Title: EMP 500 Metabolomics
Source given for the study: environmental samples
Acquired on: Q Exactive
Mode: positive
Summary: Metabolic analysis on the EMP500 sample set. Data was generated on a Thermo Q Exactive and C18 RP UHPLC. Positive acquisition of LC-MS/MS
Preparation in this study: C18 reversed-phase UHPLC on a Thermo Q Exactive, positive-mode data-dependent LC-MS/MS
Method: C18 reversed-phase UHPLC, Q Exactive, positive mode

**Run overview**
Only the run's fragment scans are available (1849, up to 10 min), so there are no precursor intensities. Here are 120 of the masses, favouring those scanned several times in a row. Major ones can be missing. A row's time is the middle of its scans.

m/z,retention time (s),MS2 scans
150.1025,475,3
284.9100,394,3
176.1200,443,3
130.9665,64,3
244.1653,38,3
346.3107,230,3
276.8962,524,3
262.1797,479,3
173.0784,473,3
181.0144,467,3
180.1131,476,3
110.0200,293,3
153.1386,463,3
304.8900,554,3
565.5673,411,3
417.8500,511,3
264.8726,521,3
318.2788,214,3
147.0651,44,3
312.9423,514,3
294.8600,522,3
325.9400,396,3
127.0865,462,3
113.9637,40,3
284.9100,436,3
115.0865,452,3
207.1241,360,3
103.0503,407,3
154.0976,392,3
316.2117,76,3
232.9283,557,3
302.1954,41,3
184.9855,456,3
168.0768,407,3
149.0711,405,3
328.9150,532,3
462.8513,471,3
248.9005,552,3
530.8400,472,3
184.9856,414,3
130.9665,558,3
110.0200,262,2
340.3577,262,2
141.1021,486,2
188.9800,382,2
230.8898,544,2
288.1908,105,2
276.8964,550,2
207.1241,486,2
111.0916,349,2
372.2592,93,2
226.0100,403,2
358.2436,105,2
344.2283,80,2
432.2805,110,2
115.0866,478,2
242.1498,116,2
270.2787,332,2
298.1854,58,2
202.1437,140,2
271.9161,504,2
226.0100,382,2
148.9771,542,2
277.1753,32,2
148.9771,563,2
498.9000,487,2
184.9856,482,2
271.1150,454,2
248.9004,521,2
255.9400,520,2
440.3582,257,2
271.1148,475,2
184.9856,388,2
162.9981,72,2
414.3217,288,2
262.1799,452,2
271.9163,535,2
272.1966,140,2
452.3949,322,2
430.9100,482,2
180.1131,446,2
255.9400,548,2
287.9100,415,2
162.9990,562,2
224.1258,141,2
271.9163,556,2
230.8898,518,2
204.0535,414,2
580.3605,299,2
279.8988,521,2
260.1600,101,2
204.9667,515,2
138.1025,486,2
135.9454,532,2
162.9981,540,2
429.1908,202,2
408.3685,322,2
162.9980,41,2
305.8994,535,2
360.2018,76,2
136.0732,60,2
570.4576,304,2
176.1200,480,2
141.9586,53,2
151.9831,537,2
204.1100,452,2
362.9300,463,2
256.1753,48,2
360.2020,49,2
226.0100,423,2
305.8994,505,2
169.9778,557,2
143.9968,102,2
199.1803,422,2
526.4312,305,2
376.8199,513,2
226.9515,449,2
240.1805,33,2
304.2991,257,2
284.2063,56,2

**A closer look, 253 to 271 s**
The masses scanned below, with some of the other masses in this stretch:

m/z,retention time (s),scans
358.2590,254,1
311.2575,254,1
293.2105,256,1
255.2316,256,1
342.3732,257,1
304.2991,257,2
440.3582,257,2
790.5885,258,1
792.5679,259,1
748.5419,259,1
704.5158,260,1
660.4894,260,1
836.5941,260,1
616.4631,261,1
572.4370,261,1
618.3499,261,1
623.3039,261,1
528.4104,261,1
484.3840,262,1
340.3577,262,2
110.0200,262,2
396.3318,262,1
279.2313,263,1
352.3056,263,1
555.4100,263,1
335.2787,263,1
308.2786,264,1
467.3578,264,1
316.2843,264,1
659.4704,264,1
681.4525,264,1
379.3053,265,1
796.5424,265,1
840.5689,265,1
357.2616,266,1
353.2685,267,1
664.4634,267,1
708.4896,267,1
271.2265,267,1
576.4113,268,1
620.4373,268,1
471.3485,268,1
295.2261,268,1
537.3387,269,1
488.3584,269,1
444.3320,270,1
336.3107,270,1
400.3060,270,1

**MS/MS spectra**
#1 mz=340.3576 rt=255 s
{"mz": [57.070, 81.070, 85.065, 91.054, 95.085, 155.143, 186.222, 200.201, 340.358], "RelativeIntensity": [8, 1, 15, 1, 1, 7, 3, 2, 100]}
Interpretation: Likely formula C22H46NO ([M]+, ion C22H46NO+). Estimated probability 0.86.
Annotated peaks: 57.070 C4H9+ | 81.070 C6H9+ | 85.065 C5H9O+ | 95.085 C7H11+ | 155.143 C10H19O+ | 186.222 C12H28N+ | 200.201 C12H26NO+ | 340.358 C22H46NO+ precursor

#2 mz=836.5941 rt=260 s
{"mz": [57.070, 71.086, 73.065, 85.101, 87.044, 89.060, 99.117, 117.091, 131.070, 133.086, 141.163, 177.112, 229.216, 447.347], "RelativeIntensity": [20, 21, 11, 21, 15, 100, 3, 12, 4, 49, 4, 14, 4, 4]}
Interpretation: Likely formula C40H82O16 ([M+NH4]+, ion C40H86NO16+). Estimated probability 0.91. Likely class: Organooxygen compounds.
Annotated peaks: 57.070 C4H9+ | 71.086 C5H11+ | 73.065 C4H9O+ | 85.101 C6H13+ | 87.044 C4H7O2+ | 89.060 C4H9O2+ | 117.091 C6H13O2+ | 133.086 C6H13O3+ | 177.112 C8H17O4+
Chance of each structure for C40H82O16 [M+NH4]+: 48% CCCCCCCCCCOCCOCCOCCOCCOCCOCCOCCOCCOCCOCCOCCOCCOCCOCCOCCO | 52% other

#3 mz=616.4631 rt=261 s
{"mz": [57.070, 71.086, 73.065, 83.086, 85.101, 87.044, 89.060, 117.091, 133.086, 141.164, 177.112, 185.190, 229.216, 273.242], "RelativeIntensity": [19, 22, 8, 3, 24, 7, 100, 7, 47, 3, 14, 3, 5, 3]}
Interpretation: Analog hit: Polidocanol | CCCCCCCCCCCCOCCOCCOCCOCCOCCOCCOCCOCCOCCO | [M+NH4]+ | delta +15.9949 | +O. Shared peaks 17, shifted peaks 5. Formula C30H62O11, [M+NH4]+. Probably an extra oxygen (hydroxylated or oxidized form); the site is not known.
Annotated peaks: 57.070 C4H9+ | 71.086 C5H11+ | 73.065 C4H9O+ | 83.086 C6H11+ | 85.101 C6H13+ | 87.044 C4H7O2+ | 89.060 C4H9O2+ | 117.091 C6H13O2+ | 133.086 C6H13O3+ | 177.112 C8H17O4+ | 185.190 C12H25O+ | 229.216 C14H29O2+ | 273.242 C16H33O3+

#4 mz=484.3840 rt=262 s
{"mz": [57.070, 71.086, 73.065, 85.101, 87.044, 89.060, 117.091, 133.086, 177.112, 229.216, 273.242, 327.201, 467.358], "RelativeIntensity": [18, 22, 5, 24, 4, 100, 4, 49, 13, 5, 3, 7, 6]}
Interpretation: Tentatively CCCCCCCCCCOCCOCCOCCOCCOCCOCCOCCO or a related isomer (C24H50O8, [M+NH4]+). Estimated probability 0.68. Likely class: Organooxygen compounds.
Annotated peaks: 57.070 C4H9+ | 71.086 C5H11+ | 73.065 C4H9O+ | 85.101 C6H13+ | 89.060 C4H9O2+ | 117.091 C6H13O2+ | 133.086 C6H13O3+ | 177.112 C8H17O4+ | 229.216 C14H29O2+ | 327.201 C14H31O8+ | 467.358 C24H51O8+

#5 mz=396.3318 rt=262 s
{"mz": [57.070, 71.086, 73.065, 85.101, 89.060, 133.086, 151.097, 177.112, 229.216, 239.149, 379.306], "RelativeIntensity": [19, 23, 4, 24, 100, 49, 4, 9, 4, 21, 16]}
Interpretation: Tentatively 2-[2-[2-[2-(2-decoxyethoxy)ethoxy]ethoxy]ethoxy]ethanol, CCCCCCCCCCOCCOCCOCCOCCOCCO or a related isomer (C20H42O6, [M+NH4]+). Estimated probability 0.53. Likely class: Organooxygen compounds.
Annotated peaks: 57.070 C4H9+ | 71.086 C5H11+ | 85.101 C6H13+ | 89.060 C4H9O2+ | 133.086 C6H13O3+ | 177.112 C8H17O4+ | 239.149 C10H23O6+ | 379.306 C20H43O6+

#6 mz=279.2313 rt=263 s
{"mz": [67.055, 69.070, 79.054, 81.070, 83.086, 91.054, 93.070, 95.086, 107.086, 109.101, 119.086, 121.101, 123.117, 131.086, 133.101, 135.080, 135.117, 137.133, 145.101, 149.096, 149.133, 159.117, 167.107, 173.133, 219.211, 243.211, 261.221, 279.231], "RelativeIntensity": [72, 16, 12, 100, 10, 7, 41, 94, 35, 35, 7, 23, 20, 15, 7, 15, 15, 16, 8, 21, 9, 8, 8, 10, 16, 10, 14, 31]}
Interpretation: The ion is C18H31O2+. Estimated probability 1.00. Likely class: Fatty Acyls.
Annotated peaks: 67.055 C5H7+ | 69.070 C5H9+ | 79.054 C6H7+ | 81.070 C6H9+ | 83.086 C6H11+ | 91.054 C7H7+ | 93.070 C7H9+ | 95.086 C7H11+ | 107.086 C8H11+ | 109.101 C8H13+ | 119.086 C9H11+ | 121.101 C9H13+ | 123.117 C9H15+ | 131.086 C10H11+ | 133.101 C10H13+ | 135.080 C9H11O+ | 135.117 C10H15+ | 137.133 C10H17+ | 145.101 C11H13+ | 149.096 C10H13O+ | 149.133 C11H17+ | 167.107 C10H15O2+ | 219.211 C16H27+ | 243.211 C18H27+ | 261.221 C18H29O+ | 279.231 C18H31O2+ precursor

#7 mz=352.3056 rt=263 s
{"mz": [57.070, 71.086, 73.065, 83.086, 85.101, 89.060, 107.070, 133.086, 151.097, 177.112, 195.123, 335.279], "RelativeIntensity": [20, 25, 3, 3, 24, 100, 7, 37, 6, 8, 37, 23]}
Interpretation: Likely formula C18H38O5 ([M+NH4]+, ion C18H42NO5+). Estimated probability 0.96. Likely class: Organooxygen compounds.
Annotated peaks: 57.070 C4H9+ | 71.086 C5H11+ | 85.101 C6H13+ | 107.070 C4H11O3+ | 151.097 C6H15O4+ | 195.123 C8H19O5+ | 335.279 C18H39O5+
Chance of each structure for C18H38O5 [M+NH4]+: 37% 2-[2-[2-(2-decoxyethoxy)ethoxy]ethoxy]ethanol, CCCCCCCCCCOCCOCCOCCOCCO | 5% 2-[2-[2-[2-(8-methylnonoxy)ethoxy]ethoxy]ethoxy]ethanol, CC(C)CCCCCCCOCCOCCOCCOCCO | 58% other

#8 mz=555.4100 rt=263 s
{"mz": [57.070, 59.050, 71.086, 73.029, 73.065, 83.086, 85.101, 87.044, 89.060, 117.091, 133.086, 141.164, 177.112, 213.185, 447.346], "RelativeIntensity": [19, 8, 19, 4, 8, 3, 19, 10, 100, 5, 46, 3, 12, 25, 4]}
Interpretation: Tentatively CCCCCCCCCCOCCOCCOCCOCCOCCOCCOCCOCCOCCO or a related isomer (C28H58O10, [M+H]+). Estimated probability 0.51. Likely class: Organooxygen compounds.
Annotated peaks: 57.070 C4H9+ | 59.050 C3H7O+ | 71.086 C5H11+ | 73.065 C4H9O+ | 85.101 C6H13+ | 87.044 C4H7O2+ | 89.060 C4H9O2+ | 117.091 C6H13O2+ | 133.086 C6H13O3+ | 177.112 C8H17O4+ | 213.185 C13H25O2+

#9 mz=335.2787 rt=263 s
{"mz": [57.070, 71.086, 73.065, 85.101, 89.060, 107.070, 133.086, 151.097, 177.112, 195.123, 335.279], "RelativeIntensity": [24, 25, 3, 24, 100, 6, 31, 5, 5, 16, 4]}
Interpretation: Appears at about the same time as scan 7, and the two masses fit one molecule, C18H38O5, as [M+NH4]+ there and [M+H]+ here. So this ion is probably C18H39O5+.
Annotated peaks: 57.070 C4H9+ | 71.086 C5H11+ | 85.101 C6H13+ | 107.070 C4H11O3+ | 151.097 C6H15O4+ | 195.123 C8H19O5+ | 335.279 C18H39O5+ precursor

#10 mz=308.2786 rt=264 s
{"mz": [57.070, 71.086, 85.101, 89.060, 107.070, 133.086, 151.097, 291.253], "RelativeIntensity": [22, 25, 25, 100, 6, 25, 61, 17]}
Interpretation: Likely formula C16H34O4 ([M+NH4]+, ion C16H38NO4+). Estimated probability 0.98. Likely class: Organooxygen compounds.
Annotated peaks: 57.070 C4H9+ | 71.086 C5H11+ | 85.101 C6H13+ | 107.070 C4H11O3+ | 151.097 C6H15O4+ | 291.253 C16H35O4+
Chance of each structure for C16H34O4 [M+NH4]+: 49% 2-[2-(2-decoxyethoxy)ethoxy]ethanol, CCCCCCCCCCOCCOCCOCCO | 14% 2-[2-[2-(8-methylnonoxy)ethoxy]ethoxy]ethanol, CC(C)CCCCCCCOCCOCCOCCO | 6% 2-[2-[2-(3-methylnonoxy)ethoxy]ethoxy]ethanol, CCCCCCC(C)CCOCCOCCOCCO | 4% 2-[2-[2-(7-methylnonoxy)ethoxy]ethoxy]ethanol, CCC(C)CCCCCCOCCOCCOCCO | 27% other

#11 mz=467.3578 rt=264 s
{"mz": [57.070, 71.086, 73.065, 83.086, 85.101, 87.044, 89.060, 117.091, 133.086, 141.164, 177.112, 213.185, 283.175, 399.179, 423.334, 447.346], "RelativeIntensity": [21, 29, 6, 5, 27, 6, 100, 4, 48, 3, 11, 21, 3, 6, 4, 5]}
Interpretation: Elutes with scan 4, and the two masses fit one molecule, C24H50O8, as [M+NH4]+ there and [M+H]+ here. So this ion is probably C24H51O8+.
Annotated peaks: 57.070 C4H9+ | 71.086 C5H11+ | 73.065 C4H9O+ | 83.086 C6H11+ | 85.101 C6H13+ | 87.044 C4H7O2+ | 89.060 C4H9O2+ | 133.086 C6H13O3+ | 177.112 C8H17O4+ | 213.185 C13H25O2+
Chance of each structure for C24H50O8 [M+H]+: 47% CCCCCCCCCCOCCOCCOCCOCCOCCOCCOCCO | 53% other

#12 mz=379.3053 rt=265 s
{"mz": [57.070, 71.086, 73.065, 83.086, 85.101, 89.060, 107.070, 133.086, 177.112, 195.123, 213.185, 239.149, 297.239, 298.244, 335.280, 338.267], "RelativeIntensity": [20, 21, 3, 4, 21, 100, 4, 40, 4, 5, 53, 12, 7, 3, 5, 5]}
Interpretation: Elutes with scan 5, and together they fit one molecule, C20H42O6, as [M+NH4]+ there and [M+H]+ here. That would make the ion C20H43O6+.
Annotated peaks: 57.070 C4H9+ | 71.086 C5H11+ | 85.101 C6H13+ | 89.060 C4H9O2+ | 107.070 C4H11O3+ | 133.086 C6H13O3+ | 177.112 C8H17O4+ | 195.123 C8H19O5+ | 239.149 C10H23O6+ | 335.280 C18H39O5+

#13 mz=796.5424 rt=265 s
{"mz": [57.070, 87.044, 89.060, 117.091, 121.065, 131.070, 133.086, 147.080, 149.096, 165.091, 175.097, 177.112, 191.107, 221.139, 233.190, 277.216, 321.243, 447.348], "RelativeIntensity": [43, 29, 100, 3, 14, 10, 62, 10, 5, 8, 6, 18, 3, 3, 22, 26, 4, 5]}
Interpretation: Likely formula C40H74O14 ([M+NH4]+, ion C40H78NO14+). Estimated probability 0.98. Likely class: Benzene and substituted derivatives.
Annotated peaks: 57.070 C4H9+ | 87.044 C4H7O2+ | 89.060 C4H9O2+ | 121.065 C8H9O+ | 131.070 C6H11O3+ | 133.086 C6H13O3+ | 147.080 C10H11O+ | 149.096 C10H13O+ | 165.091 C10H13O2+ | 175.097 C8H15O4+ | 177.112 C8H17O4+ | 233.190 C16H25O+ | 277.216 C18H29O2+
Chance of each structure for C40H74O14 [M+NH4]+: 48% Triton X-100.13, CC(C)(C)CC(C)(C)c1ccc(OCCOCCOCCOCCOCCOCCOCCOCCOCCOCCOCCOCCOCCO)cc1 | 15% CCCCCCCCc1ccc(OCCOCCOCCOCCOCCOCCOCCOCCOCCOCCOCCOCCOCCO)cc1 | 37% other

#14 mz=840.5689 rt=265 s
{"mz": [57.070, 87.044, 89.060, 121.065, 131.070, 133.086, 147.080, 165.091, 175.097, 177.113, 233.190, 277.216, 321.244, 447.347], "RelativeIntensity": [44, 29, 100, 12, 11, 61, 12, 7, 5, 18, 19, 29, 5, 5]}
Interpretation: Likely formula C42H78O15 ([M+NH4]+, ion C42H82NO15+). Estimated probability 0.72.
Annotated peaks: 57.070 C4H9+ | 87.044 C4H7O2+ | 89.060 C4H9O2+ | 121.065 C8H9O+ | 131.070 C6H11O3+ | 133.086 C6H13O3+ | 147.080 C10H11O+ | 165.091 C10H13O2+ | 175.097 C8H15O4+ | 177.113 C8H17O4+ | 233.190 C16H25O+ | 277.216 C18H29O2+ | 321.244 C20H33O3+ | 447.347 C28H47O4+

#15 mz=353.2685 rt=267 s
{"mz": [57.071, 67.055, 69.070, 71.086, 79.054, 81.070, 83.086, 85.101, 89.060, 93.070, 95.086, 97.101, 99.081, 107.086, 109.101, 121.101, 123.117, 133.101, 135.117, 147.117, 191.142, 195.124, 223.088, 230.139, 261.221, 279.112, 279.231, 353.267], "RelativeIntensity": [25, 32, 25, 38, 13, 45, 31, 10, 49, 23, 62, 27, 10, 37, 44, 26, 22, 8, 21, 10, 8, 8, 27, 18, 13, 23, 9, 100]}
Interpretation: The ion is C21H37O4+. Estimated probability 1.00.
Annotated peaks: 57.071 C4H9+ | 67.055 C5H7+ | 69.070 C5H9+ | 71.086 C5H11+ | 79.054 C6H7+ | 81.070 C6H9+ | 83.086 C6H11+ | 85.101 C6H13+ | 93.070 C7H9+ | 95.086 C7H11+ | 97.101 C7H13+ | 99.081 C6H11O+ | 107.086 C8H11+ | 109.101 C8H13+ | 121.101 C9H13+ | 123.117 C9H15+ | 133.101 C10H13+ | 135.117 C10H15+ | 147.117 C11H15+ | 261.221 C18H29O+ | 279.231 C18H31O2+ | 353.267 C21H37O4+ precursor

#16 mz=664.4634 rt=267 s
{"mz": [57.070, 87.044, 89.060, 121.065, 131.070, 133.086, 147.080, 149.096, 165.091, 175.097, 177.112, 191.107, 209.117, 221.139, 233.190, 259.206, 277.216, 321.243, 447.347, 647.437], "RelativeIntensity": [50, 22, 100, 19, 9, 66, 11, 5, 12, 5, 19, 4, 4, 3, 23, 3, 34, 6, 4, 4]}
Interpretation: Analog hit: Nonoxynol-9 | CCCCCCCCCc1ccc(OCCOCCOCCOCCOCCOCCOCCOCCOCCO)cc1 | [M+NH4]+ | delta +30.0106 | +CH2O. (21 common, 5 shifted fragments) So [M+NH4]+ of C34H62O11. The formula is firmer than the structure.
Annotated peaks: 57.070 C4H9+ | 87.044 C4H7O2+ | 89.060 C4H9O2+ | 121.065 C8H9O+ | 131.070 C6H11O3+ | 133.086 C6H13O3+ | 147.080 C10H11O+ | 149.096 C10H13O+ | 165.091 C10H13O2+ | 175.097 C8H15O4+ | 177.112 C8H17O4+ | 191.107 C12H15O2+ | 209.117 C12H17O3+ | 221.139 C10H21O5+ | 277.216 C18H29O2+ | 321.243 C20H33O3+ | 647.437 C34H63O11+

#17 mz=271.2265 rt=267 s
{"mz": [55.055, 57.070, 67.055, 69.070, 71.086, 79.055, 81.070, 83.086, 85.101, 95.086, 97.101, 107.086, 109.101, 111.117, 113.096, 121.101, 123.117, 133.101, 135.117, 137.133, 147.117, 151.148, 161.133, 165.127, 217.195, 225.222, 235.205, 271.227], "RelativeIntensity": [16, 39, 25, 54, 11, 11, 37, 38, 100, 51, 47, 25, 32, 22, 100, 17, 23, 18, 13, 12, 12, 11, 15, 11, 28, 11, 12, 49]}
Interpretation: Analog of FA 18:1;O2; mass difference -44.0262, -C2H4O. 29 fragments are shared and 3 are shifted. Ion C16H31O3+, neutral C16H30O3. Treat the relationship as a lead only.
Annotated peaks: 55.055 C4H7+ | 57.070 C4H9+ | 67.055 C5H7+ | 69.070 C5H9+ | 71.086 C5H11+ | 79.055 C6H7+ | 81.070 C6H9+ | 83.086 C6H11+ | 85.101 C6H13+ | 95.086 C7H11+ | 97.101 C7H13+ | 107.086 C8H11+ | 109.101 C8H13+ | 113.096 C7H13O+ | 121.101 C9H13+ | 123.117 C9H15+ | 133.101 C10H13+ | 135.117 C10H15+ | 137.133 C10H17+ | 147.117 C11H15+ | 151.148 C11H19+ | 217.195 C16H25+ | 235.205 C16H27O+ | 271.227 C16H31O3+ precursor

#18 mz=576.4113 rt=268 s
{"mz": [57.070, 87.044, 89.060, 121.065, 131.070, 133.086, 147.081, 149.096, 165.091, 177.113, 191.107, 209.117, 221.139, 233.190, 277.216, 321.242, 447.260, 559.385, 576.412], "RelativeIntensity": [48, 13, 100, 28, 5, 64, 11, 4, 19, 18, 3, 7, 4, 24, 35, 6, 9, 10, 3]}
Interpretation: Tentatively Anapoe-X-114, CC(C)(C)CC(C)(C)c1ccc(OCCOCCOCCOCCOCCOCCOCCOCCO)cc1 (C30H54O9, [M+NH4]+). Estimated probability 0.54.
Annotated peaks: 57.070 C4H9+ | 87.044 C4H7O2+ | 89.060 C4H9O2+ | 121.065 C8H9O+ | 131.070 C6H11O3+ | 133.086 C6H13O3+ | 147.081 C10H11O+ | 149.096 C10H13O+ | 165.091 C10H13O2+ | 177.113 C8H17O4+ | 209.117 C12H17O3+ | 233.190 C16H25O+ | 277.216 C18H29O2+ | 447.260 C22H39O9+ | 559.385 C30H55O9+ | 576.412 C30H58NO9+ precursor
Chance of each structure for C30H54O9 [M+NH4]+: 54% Anapoe-X-114, CC(C)(C)CC(C)(C)c1ccc(OCCOCCOCCOCCOCCOCCOCCOCCO)cc1 | 11% CCCCCCCCc1ccc(OCCOCCOCCOCCOCCOCCOCCOCCO)cc1 | 35% other

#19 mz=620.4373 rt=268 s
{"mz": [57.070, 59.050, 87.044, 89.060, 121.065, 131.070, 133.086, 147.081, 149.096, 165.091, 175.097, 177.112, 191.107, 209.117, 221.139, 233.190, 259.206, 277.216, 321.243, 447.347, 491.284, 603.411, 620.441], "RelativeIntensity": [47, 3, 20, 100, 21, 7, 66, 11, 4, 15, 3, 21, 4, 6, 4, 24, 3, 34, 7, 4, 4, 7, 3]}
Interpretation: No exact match. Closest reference: Nonoxynol-9, CCCCCCCCCc1ccc(OCCOCCOCCOCCOCCOCCOCCOCCOCCO)cc1 ([M+NH4]+ 634.4525), shifted by -14.0157 (-CH2). 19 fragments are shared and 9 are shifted. Ion C32H62NO10+, neutral C32H58O10. Likely change: one CH2 fewer (demethylated form or lower homolog).
Annotated peaks: 57.070 C4H9+ | 87.044 C4H7O2+ | 89.060 C4H9O2+ | 121.065 C8H9O+ | 131.070 C6H11O3+ | 133.086 C6H13O3+ | 147.081 C10H11O+ | 149.096 C10H13O+ | 165.091 C10H13O2+ | 175.097 C8H15O4+ | 177.112 C8H17O4+ | 191.107 C12H15O2+ | 209.117 C12H17O3+ | 221.139 C10H21O5+ | 233.190 C16H25O+ | 259.206 C18H27O+ | 277.216 C18H29O2+ | 321.243 C20H33O3+ | 491.284 C24H43O10+ | 603.411 C32H59O10+ | 620.441 C32H62NO10+ precursor

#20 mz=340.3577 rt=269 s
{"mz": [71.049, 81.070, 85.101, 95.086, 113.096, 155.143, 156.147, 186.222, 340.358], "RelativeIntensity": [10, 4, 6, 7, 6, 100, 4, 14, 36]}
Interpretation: The ion is C22H46NO+. Estimated probability 1.00.
Annotated peaks: 71.049 C4H7O+ | 81.070 C6H9+ | 85.101 C6H13+ | 95.086 C7H11+ | 113.096 C7H13O+ | 155.143 C10H19O+ | 186.222 C12H28N+ | 340.358 C22H46NO+ precursor

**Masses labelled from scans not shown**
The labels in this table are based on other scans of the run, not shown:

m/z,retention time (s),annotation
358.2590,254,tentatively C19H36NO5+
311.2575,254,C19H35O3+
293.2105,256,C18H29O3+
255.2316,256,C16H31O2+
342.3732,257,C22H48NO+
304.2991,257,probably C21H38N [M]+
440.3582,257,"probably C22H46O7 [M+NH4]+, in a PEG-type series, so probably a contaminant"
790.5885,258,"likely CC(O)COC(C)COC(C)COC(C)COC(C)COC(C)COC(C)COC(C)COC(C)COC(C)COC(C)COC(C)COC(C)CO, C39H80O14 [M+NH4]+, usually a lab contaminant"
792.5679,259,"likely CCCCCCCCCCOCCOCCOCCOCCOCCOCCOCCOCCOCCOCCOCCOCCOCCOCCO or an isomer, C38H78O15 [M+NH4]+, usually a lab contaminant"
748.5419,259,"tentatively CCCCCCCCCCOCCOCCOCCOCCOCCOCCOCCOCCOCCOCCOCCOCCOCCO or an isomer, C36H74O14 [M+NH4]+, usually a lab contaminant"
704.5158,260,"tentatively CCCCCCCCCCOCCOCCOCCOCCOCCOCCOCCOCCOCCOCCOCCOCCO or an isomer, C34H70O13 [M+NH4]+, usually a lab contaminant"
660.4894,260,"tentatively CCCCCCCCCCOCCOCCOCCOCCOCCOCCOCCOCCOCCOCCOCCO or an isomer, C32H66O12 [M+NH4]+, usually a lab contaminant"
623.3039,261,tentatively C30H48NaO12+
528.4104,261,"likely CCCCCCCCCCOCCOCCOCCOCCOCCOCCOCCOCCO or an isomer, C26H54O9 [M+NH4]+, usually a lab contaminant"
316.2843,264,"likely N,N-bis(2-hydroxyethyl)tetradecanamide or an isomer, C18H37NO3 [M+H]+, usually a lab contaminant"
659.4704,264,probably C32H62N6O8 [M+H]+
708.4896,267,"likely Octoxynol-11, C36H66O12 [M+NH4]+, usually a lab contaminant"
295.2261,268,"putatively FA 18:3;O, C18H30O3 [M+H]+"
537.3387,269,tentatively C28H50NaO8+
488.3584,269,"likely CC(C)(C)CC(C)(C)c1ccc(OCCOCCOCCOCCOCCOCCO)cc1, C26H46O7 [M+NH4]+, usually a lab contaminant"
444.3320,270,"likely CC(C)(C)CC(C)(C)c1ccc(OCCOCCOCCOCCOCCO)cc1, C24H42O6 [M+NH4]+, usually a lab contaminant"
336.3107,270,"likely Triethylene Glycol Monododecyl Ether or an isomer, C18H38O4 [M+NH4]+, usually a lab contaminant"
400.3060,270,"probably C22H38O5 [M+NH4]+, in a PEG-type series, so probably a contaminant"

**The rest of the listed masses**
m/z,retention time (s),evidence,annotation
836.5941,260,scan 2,"probably C40H82O16 [M+NH4]+, in a PEG-type series, so probably a contaminant"
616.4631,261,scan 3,"probably C30H62O11 [M+NH4]+, in a PEG-type series, so probably a contaminant"
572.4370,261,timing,"probably [M+NH4]+ of the molecule that gives 555.4100 (tentatively CCCCCCCCCCOCCOCCOCCOCCOCCOCCOCCOCCOCCO or an isomer), usually a lab contaminant"
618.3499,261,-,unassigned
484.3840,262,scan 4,"tentatively CCCCCCCCCCOCCOCCOCCOCCOCCOCCOCCO or an isomer, C24H50O8 [M+NH4]+, usually a lab contaminant"
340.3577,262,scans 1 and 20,probably C22H46NO [M]+
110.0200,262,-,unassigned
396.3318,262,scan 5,"tentatively 2-[2-[2-[2-(2-decoxyethoxy)ethoxy]ethoxy]ethoxy]ethanol or an isomer, C20H42O6 [M+NH4]+, usually a lab contaminant"
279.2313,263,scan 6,C18H31O2+
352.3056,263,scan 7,"probably C18H38O5 [M+NH4]+, in a PEG-type series, so probably a contaminant"
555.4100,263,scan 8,"tentatively CCCCCCCCCCOCCOCCOCCOCCOCCOCCOCCOCCOCCO or an isomer, C28H58O10 [M+H]+, usually a lab contaminant"
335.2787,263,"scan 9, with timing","probably [M+H]+ of the molecule that gives 352.3056 (C18H38O5), in a PEG-type series, so probably a contaminant"
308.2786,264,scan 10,"probably C16H34O4 [M+NH4]+, in a PEG-type series, so probably a contaminant"
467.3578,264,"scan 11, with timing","probably [M+H]+ of the molecule that gives 484.3840 (tentatively CCCCCCCCCCOCCOCCOCCOCCOCCOCCOCCO or an isomer), usually a lab contaminant"
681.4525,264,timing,probably [M+Na]+ of the molecule that gives 659.4704 (C32H62N6O8)
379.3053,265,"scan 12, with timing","probably [M+H]+ of the molecule that gives 396.3318 (C20H42O6), usually a lab contaminant"
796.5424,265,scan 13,"probably C40H74O14 [M+NH4]+, in a PEG-type series, so probably a contaminant"
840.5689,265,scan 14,"probably C42H78O15 [M+NH4]+, in a PEG-type series, so probably a contaminant"
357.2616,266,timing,"probably [M+Na]+ of the molecule that gives 352.3056 (C18H38O5), in a PEG-type series, so probably a contaminant"
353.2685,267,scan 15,C21H37O4+
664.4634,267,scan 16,"probably C34H62O11 [M+NH4]+, in a PEG-type series, so probably a contaminant"
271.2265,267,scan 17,C16H31O3+
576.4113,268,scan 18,"tentatively Anapoe-X-114, C30H54O9 [M+NH4]+, usually a lab contaminant"
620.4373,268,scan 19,"probably C32H58O10 [M+NH4]+, in a PEG-type series, so probably a contaminant"
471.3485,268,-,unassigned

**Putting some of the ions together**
- At 262 s, 2 masses probably come from one molecule, tentatively CCCCCCCCCCOCCOCCOCCOCCOCCOCCOCCO or an isomer (C24H50O8), usually a lab contaminant: 484.3840 [M+NH4]+ and 467.3578 [M+H]+.
- At 262 s, 2 masses probably come from one molecule, tentatively 2-[2-[2-[2-(2-decoxyethoxy)ethoxy]ethoxy]ethoxy]ethanol or an isomer (C20H42O6), usually a lab contaminant: 396.3318 [M+NH4]+ and 379.3053 [M+H]+.
- At 263 s, 3 masses probably come from one molecule, C18H38O5, in a PEG-type series, so probably a contaminant: 352.3056 [M+NH4]+, 335.2787 [M+H]+ and 357.2616 [M+Na]+.
- At 263 s, 2 masses probably come from one molecule, tentatively CCCCCCCCCCOCCOCCOCCOCCOCCOCCOCCOCCOCCO or an isomer (C28H58O10), usually a lab contaminant: 555.4100 [M+H]+ and 572.4370 [M+NH4]+.
- At 264 s, 2 masses probably come from one molecule, C32H62N6O8: 659.4704 [M+H]+ and 681.4525 [M+Na]+.